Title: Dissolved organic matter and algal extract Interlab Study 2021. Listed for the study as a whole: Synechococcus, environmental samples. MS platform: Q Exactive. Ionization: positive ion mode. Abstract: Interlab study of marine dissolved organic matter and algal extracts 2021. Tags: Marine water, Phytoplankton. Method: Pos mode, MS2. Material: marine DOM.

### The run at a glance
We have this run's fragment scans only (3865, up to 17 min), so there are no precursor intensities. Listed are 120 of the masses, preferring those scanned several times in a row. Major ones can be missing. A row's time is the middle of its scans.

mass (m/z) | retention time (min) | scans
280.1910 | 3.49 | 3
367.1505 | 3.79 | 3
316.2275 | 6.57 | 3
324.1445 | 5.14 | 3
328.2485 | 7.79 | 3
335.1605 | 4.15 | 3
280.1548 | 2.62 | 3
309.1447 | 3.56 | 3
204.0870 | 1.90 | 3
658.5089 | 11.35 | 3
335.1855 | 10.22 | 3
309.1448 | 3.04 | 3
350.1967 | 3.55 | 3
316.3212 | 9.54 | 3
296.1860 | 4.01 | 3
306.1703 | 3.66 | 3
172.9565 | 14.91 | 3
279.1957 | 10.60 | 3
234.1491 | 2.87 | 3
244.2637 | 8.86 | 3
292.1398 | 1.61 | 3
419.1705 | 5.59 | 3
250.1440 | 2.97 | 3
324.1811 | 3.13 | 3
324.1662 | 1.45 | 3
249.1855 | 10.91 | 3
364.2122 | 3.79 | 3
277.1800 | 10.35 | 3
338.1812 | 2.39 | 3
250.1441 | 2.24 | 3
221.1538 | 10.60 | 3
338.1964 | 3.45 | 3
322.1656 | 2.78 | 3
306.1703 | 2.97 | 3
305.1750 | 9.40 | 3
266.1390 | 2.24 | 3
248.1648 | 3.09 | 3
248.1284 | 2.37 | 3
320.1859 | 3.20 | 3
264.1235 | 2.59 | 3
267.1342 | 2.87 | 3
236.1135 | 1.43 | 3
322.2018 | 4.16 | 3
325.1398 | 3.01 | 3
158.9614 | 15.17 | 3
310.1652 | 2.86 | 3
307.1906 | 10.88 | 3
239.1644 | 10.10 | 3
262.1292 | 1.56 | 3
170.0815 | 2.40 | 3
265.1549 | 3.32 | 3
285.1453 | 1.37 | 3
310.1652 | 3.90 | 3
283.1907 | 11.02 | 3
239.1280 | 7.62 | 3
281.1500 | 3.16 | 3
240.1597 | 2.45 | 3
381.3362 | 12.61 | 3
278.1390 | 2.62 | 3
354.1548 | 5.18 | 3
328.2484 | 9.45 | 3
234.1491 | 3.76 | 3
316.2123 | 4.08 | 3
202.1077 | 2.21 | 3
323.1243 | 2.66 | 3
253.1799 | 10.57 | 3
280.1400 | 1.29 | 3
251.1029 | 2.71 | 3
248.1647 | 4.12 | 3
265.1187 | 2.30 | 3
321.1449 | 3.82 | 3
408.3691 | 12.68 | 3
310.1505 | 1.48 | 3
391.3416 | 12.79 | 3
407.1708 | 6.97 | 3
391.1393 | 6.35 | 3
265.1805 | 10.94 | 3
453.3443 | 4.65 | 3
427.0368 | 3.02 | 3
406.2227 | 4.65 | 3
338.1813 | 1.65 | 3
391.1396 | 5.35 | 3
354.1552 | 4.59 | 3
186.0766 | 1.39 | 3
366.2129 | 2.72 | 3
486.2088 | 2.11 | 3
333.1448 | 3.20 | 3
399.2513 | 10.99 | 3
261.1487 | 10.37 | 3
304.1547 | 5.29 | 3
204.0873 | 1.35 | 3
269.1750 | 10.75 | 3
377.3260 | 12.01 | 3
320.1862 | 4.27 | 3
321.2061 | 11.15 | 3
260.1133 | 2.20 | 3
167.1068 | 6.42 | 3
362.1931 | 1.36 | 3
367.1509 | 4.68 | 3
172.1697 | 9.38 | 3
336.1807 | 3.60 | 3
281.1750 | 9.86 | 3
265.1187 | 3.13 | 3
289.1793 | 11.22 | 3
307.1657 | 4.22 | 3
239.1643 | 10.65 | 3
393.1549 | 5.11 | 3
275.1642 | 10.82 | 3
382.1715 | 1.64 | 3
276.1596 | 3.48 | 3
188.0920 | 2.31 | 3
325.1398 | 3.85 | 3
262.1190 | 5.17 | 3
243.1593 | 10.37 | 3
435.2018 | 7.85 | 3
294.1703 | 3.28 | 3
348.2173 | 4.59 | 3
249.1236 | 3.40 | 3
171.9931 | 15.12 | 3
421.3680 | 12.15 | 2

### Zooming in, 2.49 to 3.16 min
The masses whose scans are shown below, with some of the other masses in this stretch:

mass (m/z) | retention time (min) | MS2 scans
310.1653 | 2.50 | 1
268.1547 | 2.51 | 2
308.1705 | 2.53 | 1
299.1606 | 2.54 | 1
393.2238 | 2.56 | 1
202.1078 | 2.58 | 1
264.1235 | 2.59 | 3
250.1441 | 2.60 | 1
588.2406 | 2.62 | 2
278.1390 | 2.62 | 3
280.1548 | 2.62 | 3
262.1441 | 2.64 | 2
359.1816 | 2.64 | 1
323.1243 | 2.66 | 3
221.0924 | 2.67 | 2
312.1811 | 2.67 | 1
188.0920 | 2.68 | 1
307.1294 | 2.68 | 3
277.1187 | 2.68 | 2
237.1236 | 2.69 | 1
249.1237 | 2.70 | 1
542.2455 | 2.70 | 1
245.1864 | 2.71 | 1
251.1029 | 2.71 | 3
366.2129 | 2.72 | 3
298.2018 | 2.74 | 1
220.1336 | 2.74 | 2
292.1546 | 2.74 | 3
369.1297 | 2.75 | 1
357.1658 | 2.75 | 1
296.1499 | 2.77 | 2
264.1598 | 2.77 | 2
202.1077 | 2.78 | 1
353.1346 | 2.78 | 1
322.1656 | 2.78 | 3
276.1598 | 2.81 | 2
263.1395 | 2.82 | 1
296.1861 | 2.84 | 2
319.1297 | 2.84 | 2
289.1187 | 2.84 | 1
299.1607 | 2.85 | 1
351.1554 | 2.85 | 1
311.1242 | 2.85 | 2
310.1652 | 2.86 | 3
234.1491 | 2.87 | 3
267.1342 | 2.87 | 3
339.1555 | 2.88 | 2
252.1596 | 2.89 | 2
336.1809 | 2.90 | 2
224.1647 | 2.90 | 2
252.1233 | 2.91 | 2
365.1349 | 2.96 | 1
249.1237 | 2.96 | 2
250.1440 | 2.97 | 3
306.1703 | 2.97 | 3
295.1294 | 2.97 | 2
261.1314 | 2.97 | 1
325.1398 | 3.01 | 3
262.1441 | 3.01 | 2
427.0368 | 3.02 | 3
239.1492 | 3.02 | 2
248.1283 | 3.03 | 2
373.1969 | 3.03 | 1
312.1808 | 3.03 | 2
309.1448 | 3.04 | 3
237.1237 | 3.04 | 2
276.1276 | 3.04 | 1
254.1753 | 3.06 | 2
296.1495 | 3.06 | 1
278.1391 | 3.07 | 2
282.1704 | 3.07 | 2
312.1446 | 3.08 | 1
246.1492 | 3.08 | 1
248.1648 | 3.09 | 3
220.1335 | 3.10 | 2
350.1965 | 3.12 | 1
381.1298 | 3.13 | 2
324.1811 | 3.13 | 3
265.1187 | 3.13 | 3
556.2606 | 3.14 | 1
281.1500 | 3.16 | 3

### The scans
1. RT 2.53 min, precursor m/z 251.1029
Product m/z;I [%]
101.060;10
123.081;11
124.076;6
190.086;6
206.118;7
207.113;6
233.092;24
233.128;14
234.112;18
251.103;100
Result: The ion is C12H15N2O4+.
Annotated peaks:
251.103 precursor
233.092 C12H13N2O3+ loss of H2O
207.113 C11H15N2O2+ loss of CO2
190.086 C11H12NO2+ loss of CH3NO2
124.076 C7H10NO+ loss of C5H5NO3
101.060 C5H9O2+ loss of C7H6N2O2

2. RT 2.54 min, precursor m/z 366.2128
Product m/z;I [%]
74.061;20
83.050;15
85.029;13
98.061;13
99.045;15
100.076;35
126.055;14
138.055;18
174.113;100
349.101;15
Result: Likely formula C16H31NO8 ([M+H]+, ion C16H32NO8+). Class: Organooxygen compounds.
Annotated peaks:
174.113 C8H16NO3+ loss of C8H16O5
138.055 C7H8NO2+
126.055 C6H8NO2+
100.076 C5H10NO+
99.045 C5H7O2+
98.061 C5H8NO+
85.029 C4H5O2+
83.050 C5H7O+
74.061 C3H8NO+

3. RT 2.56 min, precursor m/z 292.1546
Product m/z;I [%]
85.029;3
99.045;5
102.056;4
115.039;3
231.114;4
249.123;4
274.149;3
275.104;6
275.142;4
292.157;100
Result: Tentative composition C16H22NO4+. A better scan would help confirm this.
Annotated peaks:
292.157 precursor
115.039 C5H7O3+ loss of C11H15NO
102.056 C4H8NO2+ loss of C12H14O2
99.045 C5H7O2+ loss of C11H15NO2
85.029 C4H5O2+

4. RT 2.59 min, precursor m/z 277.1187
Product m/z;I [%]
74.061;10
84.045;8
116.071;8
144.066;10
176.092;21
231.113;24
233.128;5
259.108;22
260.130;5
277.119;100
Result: The ion is C14H17N2O4+.
Annotated peaks:
277.119 precursor
259.108 C14H15N2O3+ loss of H2O
233.128 C13H17N2O2+ loss of CO2
231.113 C13H15N2O2+ loss of CH2O2
144.066 C6H10NO3+ loss of C8H7NO
116.071 C5H10NO2+ loss of C9H7NO2
84.045 C4H6NO+ loss of C10H11NO3
74.061 C3H8NO+

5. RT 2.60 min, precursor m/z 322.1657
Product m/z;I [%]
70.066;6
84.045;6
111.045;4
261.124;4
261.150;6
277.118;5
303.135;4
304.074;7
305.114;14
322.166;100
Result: Tentative composition C17H24NO5+. This spectrum alone may not be enough to confirm it.
Annotated peaks:
322.166 precursor
261.150 C16H21O3+ loss of CH3NO2
111.045 C6H7O2+
84.045 C4H6NO+
70.066 C4H8N+

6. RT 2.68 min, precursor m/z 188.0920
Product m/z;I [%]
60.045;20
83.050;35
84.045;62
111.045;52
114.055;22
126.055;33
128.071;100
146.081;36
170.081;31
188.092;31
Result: The ion is C8H14NO4+. Class: Organooxygen compounds.
Annotated peaks:
188.092 precursor
170.081 C8H12NO3+ loss of H2O
146.081 C6H12NO3+ loss of C2H2O
128.071 C6H10NO2+ loss of C2H4O2
126.055 C6H8NO2+ loss of C2H6O2
114.055 C5H8NO2+ loss of C3H6O2
111.045 C6H7O2+ loss of C2H7NO2
84.045 C4H6NO+ loss of C4H8O3
83.050 C5H7O+ loss of C3H7NO3
60.045 C2H6NO+ loss of C6H8O3

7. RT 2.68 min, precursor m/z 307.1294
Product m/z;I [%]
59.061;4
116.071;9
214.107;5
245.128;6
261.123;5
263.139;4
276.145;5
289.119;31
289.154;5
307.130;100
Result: The ion is C15H19N2O5+.
Annotated peaks:
307.130 precursor
289.119 C15H17N2O4+ loss of H2O
263.139 C14H19N2O3+ loss of CO2
261.123 C14H17N2O3+ loss of CH2O2
245.128 C14H17N2O2+ loss of CH2O3
214.107 C10H16NO4+ loss of C5H3NO
116.071 C5H10NO2+ loss of C10H9NO3
59.061 C2H7N2+

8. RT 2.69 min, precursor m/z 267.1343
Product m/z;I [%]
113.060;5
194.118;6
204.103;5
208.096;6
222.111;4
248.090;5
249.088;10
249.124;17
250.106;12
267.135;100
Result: The ion is C13H19N2O4+.
Annotated peaks:
267.135 precursor
249.124 C13H17N2O3+ loss of H2O
204.103 C12H14NO2+ loss of CH5NO2
194.118 C11H16NO2+ loss of C2H3NO2
113.060 C6H9O2+ loss of C7H10N2O2

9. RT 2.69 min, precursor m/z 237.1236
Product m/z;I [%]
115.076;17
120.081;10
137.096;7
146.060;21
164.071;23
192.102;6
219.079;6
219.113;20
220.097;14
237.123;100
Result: The ion is C12H17N2O3+.
Annotated peaks:
237.123 precursor
220.097 C12H14NO3+ loss of NH3
219.113 C12H15N2O2+ loss of H2O
192.102 C11H14NO2+ loss of CH3NO
164.071 C9H10NO2+ loss of C3H7NO
146.060 C9H8NO+ loss of C3H9NO2
137.096 C9H13O+ loss of C3H4N2O2
120.081 C8H10N+ loss of C4H7NO3
115.076 C6H11O2+ loss of C6H6N2O

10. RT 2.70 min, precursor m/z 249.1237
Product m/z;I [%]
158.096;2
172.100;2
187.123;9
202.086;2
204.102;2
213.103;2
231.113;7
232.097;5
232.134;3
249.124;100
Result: The ion is C13H17N2O3+.
Annotated peaks:
249.124 precursor
232.097 C13H14NO3+ loss of NH3
231.113 C13H15N2O2+ loss of H2O
213.103 C13H13N2O+ loss of 2 H2O
204.102 C12H14NO2+ loss of CH3NO
202.086 C12H12NO2+ loss of CH5NO
187.123 C12H15N2+ loss of CH2O3
172.100 C11H12N2+•
158.096 C11H12N+ loss of C2H5NO3

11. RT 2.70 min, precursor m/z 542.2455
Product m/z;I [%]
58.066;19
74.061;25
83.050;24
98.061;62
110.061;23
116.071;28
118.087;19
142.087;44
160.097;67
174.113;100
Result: Likely formula C22H39NO14 ([M+H]+, ion C22H40NO14+). Class: Organooxygen compounds.
Annotated peaks:
174.113 C8H16NO3+
160.097 C7H14NO3+
142.087 C7H12NO2+
118.087 C5H12NO2+
116.071 C5H10NO2+
110.061 C6H8NO+
98.061 C5H8NO+
83.050 C5H7O+
74.061 C3H8NO+
58.066 C3H8N+

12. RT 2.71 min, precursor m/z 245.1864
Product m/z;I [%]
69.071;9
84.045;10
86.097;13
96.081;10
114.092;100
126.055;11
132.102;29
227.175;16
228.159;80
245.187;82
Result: [M+H]+ of C12H24N2O3, probably N-(6-aminohexanoyl)-6-aminohexanoic acid, NCCCCCC(=O)NCCCCCC(=O)O. Class: Fatty Acyls.
Structure candidates for C12H24N2O3 [M+H]+, most likely first:
N-(6-aminohexanoyl)-6-aminohexanoic acid, NCCCCCC(=O)NCCCCCC(=O)O 0.70
not listed 0.30
Annotated peaks:
245.187 precursor
228.159 C12H22NO3+ loss of NH3
227.175 C12H23N2O2+ loss of H2O
132.102 C6H14NO2+ from *NCCCCCC(=O)O
126.055 C6H8NO2+
114.092 C6H12NO+ from *C(=O)CCCCCN
96.081 C6H10N+ loss of C6H15NO3
86.097 C5H12N+ from *CCCCCN
84.045 C4H6NO+ loss of C8H19NO2
69.071 C5H9+ loss of C7H16N2O3

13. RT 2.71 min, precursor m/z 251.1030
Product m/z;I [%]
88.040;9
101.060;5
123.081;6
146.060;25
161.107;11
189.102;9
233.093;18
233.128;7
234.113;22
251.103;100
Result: The ion is C12H15N2O4+.
Annotated peaks:
251.103 precursor
233.093 C12H13N2O3+ loss of H2O
189.102 C11H13N2O+ loss of CH2O3
161.107 C10H13N2+ loss of C2H2O4
146.060 C9H8NO+ loss of C3H7NO3
101.060 C5H9O2+ loss of C7H6N2O2
88.040 C3H6NO2+ loss of C9H9NO2

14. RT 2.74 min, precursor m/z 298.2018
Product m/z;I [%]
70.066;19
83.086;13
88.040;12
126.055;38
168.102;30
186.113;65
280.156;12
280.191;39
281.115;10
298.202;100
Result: Likely formula C16H27NO4 ([M+H]+, ion C16H28NO4+).
Annotated peaks:
298.202 precursor
280.191 C16H26NO3+ loss of H2O
186.113 C9H16NO3+ loss of C7H12O
168.102 C9H14NO2+ loss of C7H14O2
126.055 C6H8NO2+ loss of C10H20O2
88.040 C3H6NO2+
83.086 C6H11+
70.066 C4H8N+

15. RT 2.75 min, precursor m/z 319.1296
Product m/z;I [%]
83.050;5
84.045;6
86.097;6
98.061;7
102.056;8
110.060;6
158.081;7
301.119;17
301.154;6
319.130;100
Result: Tentative composition C16H19N2O5+.
Annotated peaks:
319.130 precursor
301.119 C16H17N2O4+ loss of H2O
158.081 C7H12NO3+ loss of C9H7NO2
110.060 C6H8NO+
102.056 C4H8NO2+
98.061 C5H8NO+
86.097 C5H12N+
84.045 C4H6NO+
83.050 C5H7O+

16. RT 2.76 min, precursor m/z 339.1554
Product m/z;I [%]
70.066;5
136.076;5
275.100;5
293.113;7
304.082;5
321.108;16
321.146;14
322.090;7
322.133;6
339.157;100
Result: Tentative composition C16H23N2O6+.
Structure candidates for C16H22N2O6 [M+H]+, most likely first:
O=C1C2CC3C(=O)N(CCCO)C(=O)C3CC2C(=O)N1CCCO 0.18
not listed 0.82
Annotated peaks:
339.157 precursor
321.146 C16H21N2O5+ loss of H2O
293.113 C14H17N2O5+ loss of C2H6O
136.076 C8H10NO+
70.066 C4H8N+

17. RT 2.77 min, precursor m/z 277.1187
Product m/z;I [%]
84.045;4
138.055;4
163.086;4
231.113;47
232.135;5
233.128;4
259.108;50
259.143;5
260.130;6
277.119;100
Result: The ion is C14H17N2O4+.
Annotated peaks:
277.119 precursor
259.108 C14H15N2O3+ loss of H2O
231.113 C13H15N2O2+ loss of CH2O2
163.086 C9H11N2O+ loss of C5H6O3
138.055 C7H8NO2+ loss of C7H9NO2
84.045 C4H6NO+ loss of C10H11NO3

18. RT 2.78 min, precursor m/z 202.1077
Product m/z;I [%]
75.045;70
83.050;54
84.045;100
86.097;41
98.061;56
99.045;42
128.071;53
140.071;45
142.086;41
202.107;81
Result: The ion is C9H16NO4+.
Annotated peaks:
202.107 precursor
142.086 C7H12NO2+ loss of C2H4O2
140.071 C7H10NO2+ loss of C2H6O2
128.071 C6H10NO2+ loss of C3H6O2
99.045 C5H7O2+ loss of C4H9NO2
98.061 C5H8NO+ loss of C4H8O3
86.097 C5H12N+ loss of C4H4O4
84.045 C4H6NO+ loss of C5H10O3
83.050 C5H7O+ loss of C4H9NO3
75.045 C3H7O2+ loss of C6H9NO2

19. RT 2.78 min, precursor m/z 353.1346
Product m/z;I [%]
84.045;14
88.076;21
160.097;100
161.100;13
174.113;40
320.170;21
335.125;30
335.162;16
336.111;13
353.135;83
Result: The ion is C16H21N2O7+.
Annotated peaks:
353.135 precursor
336.111 C16H18NO7+ loss of NH3
335.125 C16H19N2O6+ loss of H2O
174.113 C8H16NO3+ loss of C8H5NO4
160.097 C7H14NO3+ loss of C9H7NO4
88.076 C4H10NO+
84.045 C4H6NO+

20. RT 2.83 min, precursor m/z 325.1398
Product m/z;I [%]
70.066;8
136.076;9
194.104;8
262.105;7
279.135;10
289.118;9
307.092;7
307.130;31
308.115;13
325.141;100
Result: Likely formula C15H20N2O6 ([M+H]+, ion C15H21N2O6+).
Annotated peaks:
325.141 precursor
308.115 C15H18NO6+ loss of NH3
307.130 C15H19N2O5+ loss of H2O
289.118 C15H17N2O4+ loss of 2 H2O
279.135 C14H19N2O4+ loss of CH2O2
194.104 C7H16NO5+ loss of C8H5NO
136.076 C8H10NO+ loss of C7H11NO5
70.066 C4H8N+

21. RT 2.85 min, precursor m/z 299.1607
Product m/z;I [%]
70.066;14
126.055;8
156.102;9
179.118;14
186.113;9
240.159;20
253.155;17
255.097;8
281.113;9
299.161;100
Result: Likely formula C14H22N2O5 ([M+H]+, ion C14H23N2O5+).
Annotated peaks:
299.161 precursor
253.155 C13H21N2O3+ loss of CH2O2
240.159 C13H22NO3+ loss of CHNO2
186.113 C9H16NO3+ loss of C5H7NO2
179.118 C10H15N2O+ loss of C4H8O4
156.102 C8H14NO2+ loss of C6H9NO3
126.055 C6H8NO2+ loss of C8H15NO3
70.066 C4H8N+

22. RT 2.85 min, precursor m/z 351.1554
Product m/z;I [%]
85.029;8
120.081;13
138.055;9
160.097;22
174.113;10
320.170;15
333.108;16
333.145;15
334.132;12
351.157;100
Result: Tentative composition C17H23N2O6+.
Annotated peaks:
351.157 precursor
333.145 C17H21N2O5+ loss of H2O
174.113 C8H16NO3+ loss of C9H7NO3
160.097 C7H14NO3+ loss of C10H9NO3
138.055 C7H8NO2+
120.081 C8H10N+
85.029 C4H5O2+

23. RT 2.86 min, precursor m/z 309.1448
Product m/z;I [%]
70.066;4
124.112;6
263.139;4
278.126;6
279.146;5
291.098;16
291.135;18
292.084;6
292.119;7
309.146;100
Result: The ion is C15H21N2O5+.
Annotated peaks:
309.146 precursor
292.119 C15H18NO5+ loss of NH3
291.135 C15H19N2O4+ loss of H2O
278.126 C14H18N2O4+•
263.139 C14H19N2O3+ loss of CH2O2
124.112 C8H14N+ loss of C7H7NO5
70.066 C4H8N+

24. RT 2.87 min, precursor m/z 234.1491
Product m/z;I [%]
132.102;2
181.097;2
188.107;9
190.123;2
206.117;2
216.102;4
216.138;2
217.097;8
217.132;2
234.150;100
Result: The ion is C14H20NO2+.
Annotated peaks:
234.150 precursor
216.138 C14H18NO+ loss of H2O
206.117 C12H16NO2+ loss of C2H4
190.123 C12H16NO+ loss of C2H4O
188.107 C12H14NO+ loss of C2H6O
132.102 C6H14NO2+ loss of C8H6

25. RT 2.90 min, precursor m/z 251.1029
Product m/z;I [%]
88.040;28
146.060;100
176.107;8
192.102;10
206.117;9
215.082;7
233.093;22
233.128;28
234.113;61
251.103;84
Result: The ion is C12H15N2O4+.
Annotated peaks:
251.103 precursor
233.093 C12H13N2O3+ loss of H2O
215.082 C12H11N2O2+ loss of 2 H2O
192.102 C11H14NO2+ loss of CHNO2
176.107 C11H14NO+ loss of CHNO3
146.060 C9H8NO+ loss of C3H7NO3
88.040 C3H6NO2+ loss of C9H9NO2

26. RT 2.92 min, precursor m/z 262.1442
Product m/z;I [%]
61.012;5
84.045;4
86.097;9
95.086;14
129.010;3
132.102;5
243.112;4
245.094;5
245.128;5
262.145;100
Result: The ion is C15H20NO3+.
Annotated peaks:
262.145 precursor
132.102 C6H14NO2+ loss of C9H6O
95.086 C7H11+ loss of C8H9NO3
86.097 C5H12N+ loss of C10H8O3
84.045 C4H6NO+ loss of C11H14O2

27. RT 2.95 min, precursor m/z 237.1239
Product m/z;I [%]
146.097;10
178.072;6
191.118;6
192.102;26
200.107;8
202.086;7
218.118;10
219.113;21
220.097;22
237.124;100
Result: The ion is C12H17N2O3+.
Annotated peaks:
237.124 precursor
220.097 C12H14NO3+ loss of NH3
219.113 C12H15N2O2+ loss of H2O
202.086 C12H12NO2+ loss of H2O + NH3
192.102 C11H14NO2+ loss of CH3NO
191.118 C11H15N2O+ loss of CH2O2
146.097 C10H12N+ loss of C2H5NO3

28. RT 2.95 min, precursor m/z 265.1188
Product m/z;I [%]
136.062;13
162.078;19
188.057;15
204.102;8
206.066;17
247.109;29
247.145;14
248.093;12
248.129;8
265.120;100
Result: The ion is C13H17N2O4+.
Annotated peaks:
265.120 precursor
248.093 C13H14NO4+ loss of NH3
247.109 C13H15N2O3+ loss of H2O
204.102 C12H14NO2+ loss of CH3NO2

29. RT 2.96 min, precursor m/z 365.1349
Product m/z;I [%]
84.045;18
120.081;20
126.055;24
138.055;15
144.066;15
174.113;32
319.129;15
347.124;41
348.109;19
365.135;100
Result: Tentative composition C17H21N2O7+.
Annotated peaks:
365.135 precursor
348.109 C17H18NO7+ loss of NH3
347.124 C17H19N2O6+ loss of H2O
319.129 C16H19N2O5+ loss of CH2O2
174.113 C8H16NO3+ loss of C9H5NO4
144.066 C6H10NO3+
138.055 C7H8NO2+
126.055 C6H8NO2+
120.081 C8H10N+
84.045 C4H6NO+

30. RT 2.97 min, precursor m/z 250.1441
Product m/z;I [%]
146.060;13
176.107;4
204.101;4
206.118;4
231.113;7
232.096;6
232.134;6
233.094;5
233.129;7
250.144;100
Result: The ion is C14H20NO3+.
Annotated peaks:
250.144 precursor
232.134 C14H18NO2+ loss of H2O
206.118 C12H16NO2+ loss of C2H4O
176.107 C11H14NO+ loss of C3H6O2
146.060 C9H8NO+ loss of C5H12O2

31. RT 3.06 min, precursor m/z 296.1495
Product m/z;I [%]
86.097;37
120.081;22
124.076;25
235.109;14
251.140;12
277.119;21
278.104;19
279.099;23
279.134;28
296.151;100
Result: Tentative composition C15H22NO5+.
Annotated peaks:
296.151 precursor
124.076 C7H10NO+ loss of C8H12O4
120.081 C8H10N+ loss of C7H12O5
86.097 C5H12N+

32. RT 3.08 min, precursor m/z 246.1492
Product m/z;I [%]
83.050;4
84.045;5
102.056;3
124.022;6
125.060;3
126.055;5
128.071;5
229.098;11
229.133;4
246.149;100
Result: Low-mass fragments fit 102.056 C4H8NO2+, 84.045 C4H6NO+, 83.050 C5H7O+. Possible markers: 84.045 (glutamate or glutamine fragment).

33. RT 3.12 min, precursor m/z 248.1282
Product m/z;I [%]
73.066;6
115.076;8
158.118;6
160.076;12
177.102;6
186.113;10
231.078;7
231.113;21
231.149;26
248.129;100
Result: Tentative composition C14H18NO3+.

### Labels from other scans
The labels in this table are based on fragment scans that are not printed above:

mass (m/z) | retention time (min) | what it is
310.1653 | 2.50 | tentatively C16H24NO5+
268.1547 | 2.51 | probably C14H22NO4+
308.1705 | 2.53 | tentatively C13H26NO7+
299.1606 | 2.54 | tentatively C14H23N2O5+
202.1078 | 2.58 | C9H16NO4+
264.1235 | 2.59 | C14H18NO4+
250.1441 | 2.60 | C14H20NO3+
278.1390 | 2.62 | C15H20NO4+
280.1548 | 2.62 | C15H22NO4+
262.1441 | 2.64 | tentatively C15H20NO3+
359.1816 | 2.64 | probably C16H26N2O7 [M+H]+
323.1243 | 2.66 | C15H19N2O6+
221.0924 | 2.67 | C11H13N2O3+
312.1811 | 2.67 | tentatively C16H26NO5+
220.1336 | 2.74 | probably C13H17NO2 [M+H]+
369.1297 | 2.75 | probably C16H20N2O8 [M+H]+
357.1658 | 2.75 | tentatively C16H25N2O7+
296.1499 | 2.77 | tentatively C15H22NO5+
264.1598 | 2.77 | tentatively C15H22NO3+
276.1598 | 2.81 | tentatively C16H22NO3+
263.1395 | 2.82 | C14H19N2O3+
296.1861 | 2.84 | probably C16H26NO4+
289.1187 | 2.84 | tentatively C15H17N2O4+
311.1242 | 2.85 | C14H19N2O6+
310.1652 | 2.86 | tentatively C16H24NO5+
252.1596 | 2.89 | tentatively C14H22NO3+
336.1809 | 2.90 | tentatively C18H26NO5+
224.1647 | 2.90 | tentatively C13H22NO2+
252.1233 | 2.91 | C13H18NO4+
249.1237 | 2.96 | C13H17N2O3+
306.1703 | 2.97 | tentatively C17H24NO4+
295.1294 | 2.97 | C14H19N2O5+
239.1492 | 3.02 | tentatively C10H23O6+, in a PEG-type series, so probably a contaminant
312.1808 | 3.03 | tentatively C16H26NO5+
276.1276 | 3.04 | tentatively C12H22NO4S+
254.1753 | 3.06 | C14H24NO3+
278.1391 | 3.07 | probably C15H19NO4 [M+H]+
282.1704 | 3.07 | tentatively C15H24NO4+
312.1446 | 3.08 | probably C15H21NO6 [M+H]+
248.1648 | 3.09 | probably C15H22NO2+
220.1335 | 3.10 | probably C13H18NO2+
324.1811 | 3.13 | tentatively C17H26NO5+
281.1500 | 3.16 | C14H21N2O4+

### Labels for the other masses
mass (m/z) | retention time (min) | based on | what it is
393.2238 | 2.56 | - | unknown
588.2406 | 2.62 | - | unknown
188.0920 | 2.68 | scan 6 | C8H14NO4+
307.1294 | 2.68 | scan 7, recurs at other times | C15H19N2O5+ (perhaps background, or a peak's tail)
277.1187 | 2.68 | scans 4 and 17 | C14H17N2O4+
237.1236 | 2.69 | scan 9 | C12H17N2O3+
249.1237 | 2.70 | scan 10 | C13H17N2O3+
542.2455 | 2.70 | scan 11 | probably C22H39NO14 [M+H]+
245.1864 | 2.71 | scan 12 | likely N-(6-aminohexanoyl)-6-aminohexanoic acid, C12H24N2O3 [M+H]+, usually a lab contaminant
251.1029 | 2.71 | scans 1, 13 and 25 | C12H15N2O4+
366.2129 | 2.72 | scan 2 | probably C16H31NO8 [M+H]+
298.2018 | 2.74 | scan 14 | probably C16H27NO4 [M+H]+
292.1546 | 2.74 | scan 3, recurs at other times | tentatively C16H22NO4+ (perhaps background, or a peak's tail)
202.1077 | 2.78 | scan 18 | C9H16NO4+
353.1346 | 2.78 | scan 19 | C16H21N2O7+
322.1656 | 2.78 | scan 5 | tentatively C17H24NO5+
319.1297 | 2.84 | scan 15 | tentatively C16H19N2O5+
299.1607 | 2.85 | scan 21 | probably C14H22N2O5 [M+H]+
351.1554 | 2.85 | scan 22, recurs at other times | tentatively C17H23N2O6+ (perhaps background, or a peak's tail)
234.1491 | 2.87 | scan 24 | C14H20NO2+
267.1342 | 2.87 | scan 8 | C13H19N2O4+
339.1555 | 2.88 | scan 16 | tentatively C16H23N2O6+
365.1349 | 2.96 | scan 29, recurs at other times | tentatively C17H21N2O7+ (perhaps background, or a peak's tail)
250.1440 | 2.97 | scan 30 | C14H20NO3+
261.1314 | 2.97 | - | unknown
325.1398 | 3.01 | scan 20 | probably C15H20N2O6 [M+H]+
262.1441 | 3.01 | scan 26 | C15H20NO3+
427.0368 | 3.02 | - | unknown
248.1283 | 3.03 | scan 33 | tentatively C14H18NO3+
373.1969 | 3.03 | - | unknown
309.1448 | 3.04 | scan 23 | C15H21N2O5+
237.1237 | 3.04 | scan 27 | C12H17N2O3+
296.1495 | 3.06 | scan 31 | tentatively C15H22NO5+
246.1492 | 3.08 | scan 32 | unknown
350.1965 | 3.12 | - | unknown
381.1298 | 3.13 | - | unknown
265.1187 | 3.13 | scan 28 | C13H17N2O4+
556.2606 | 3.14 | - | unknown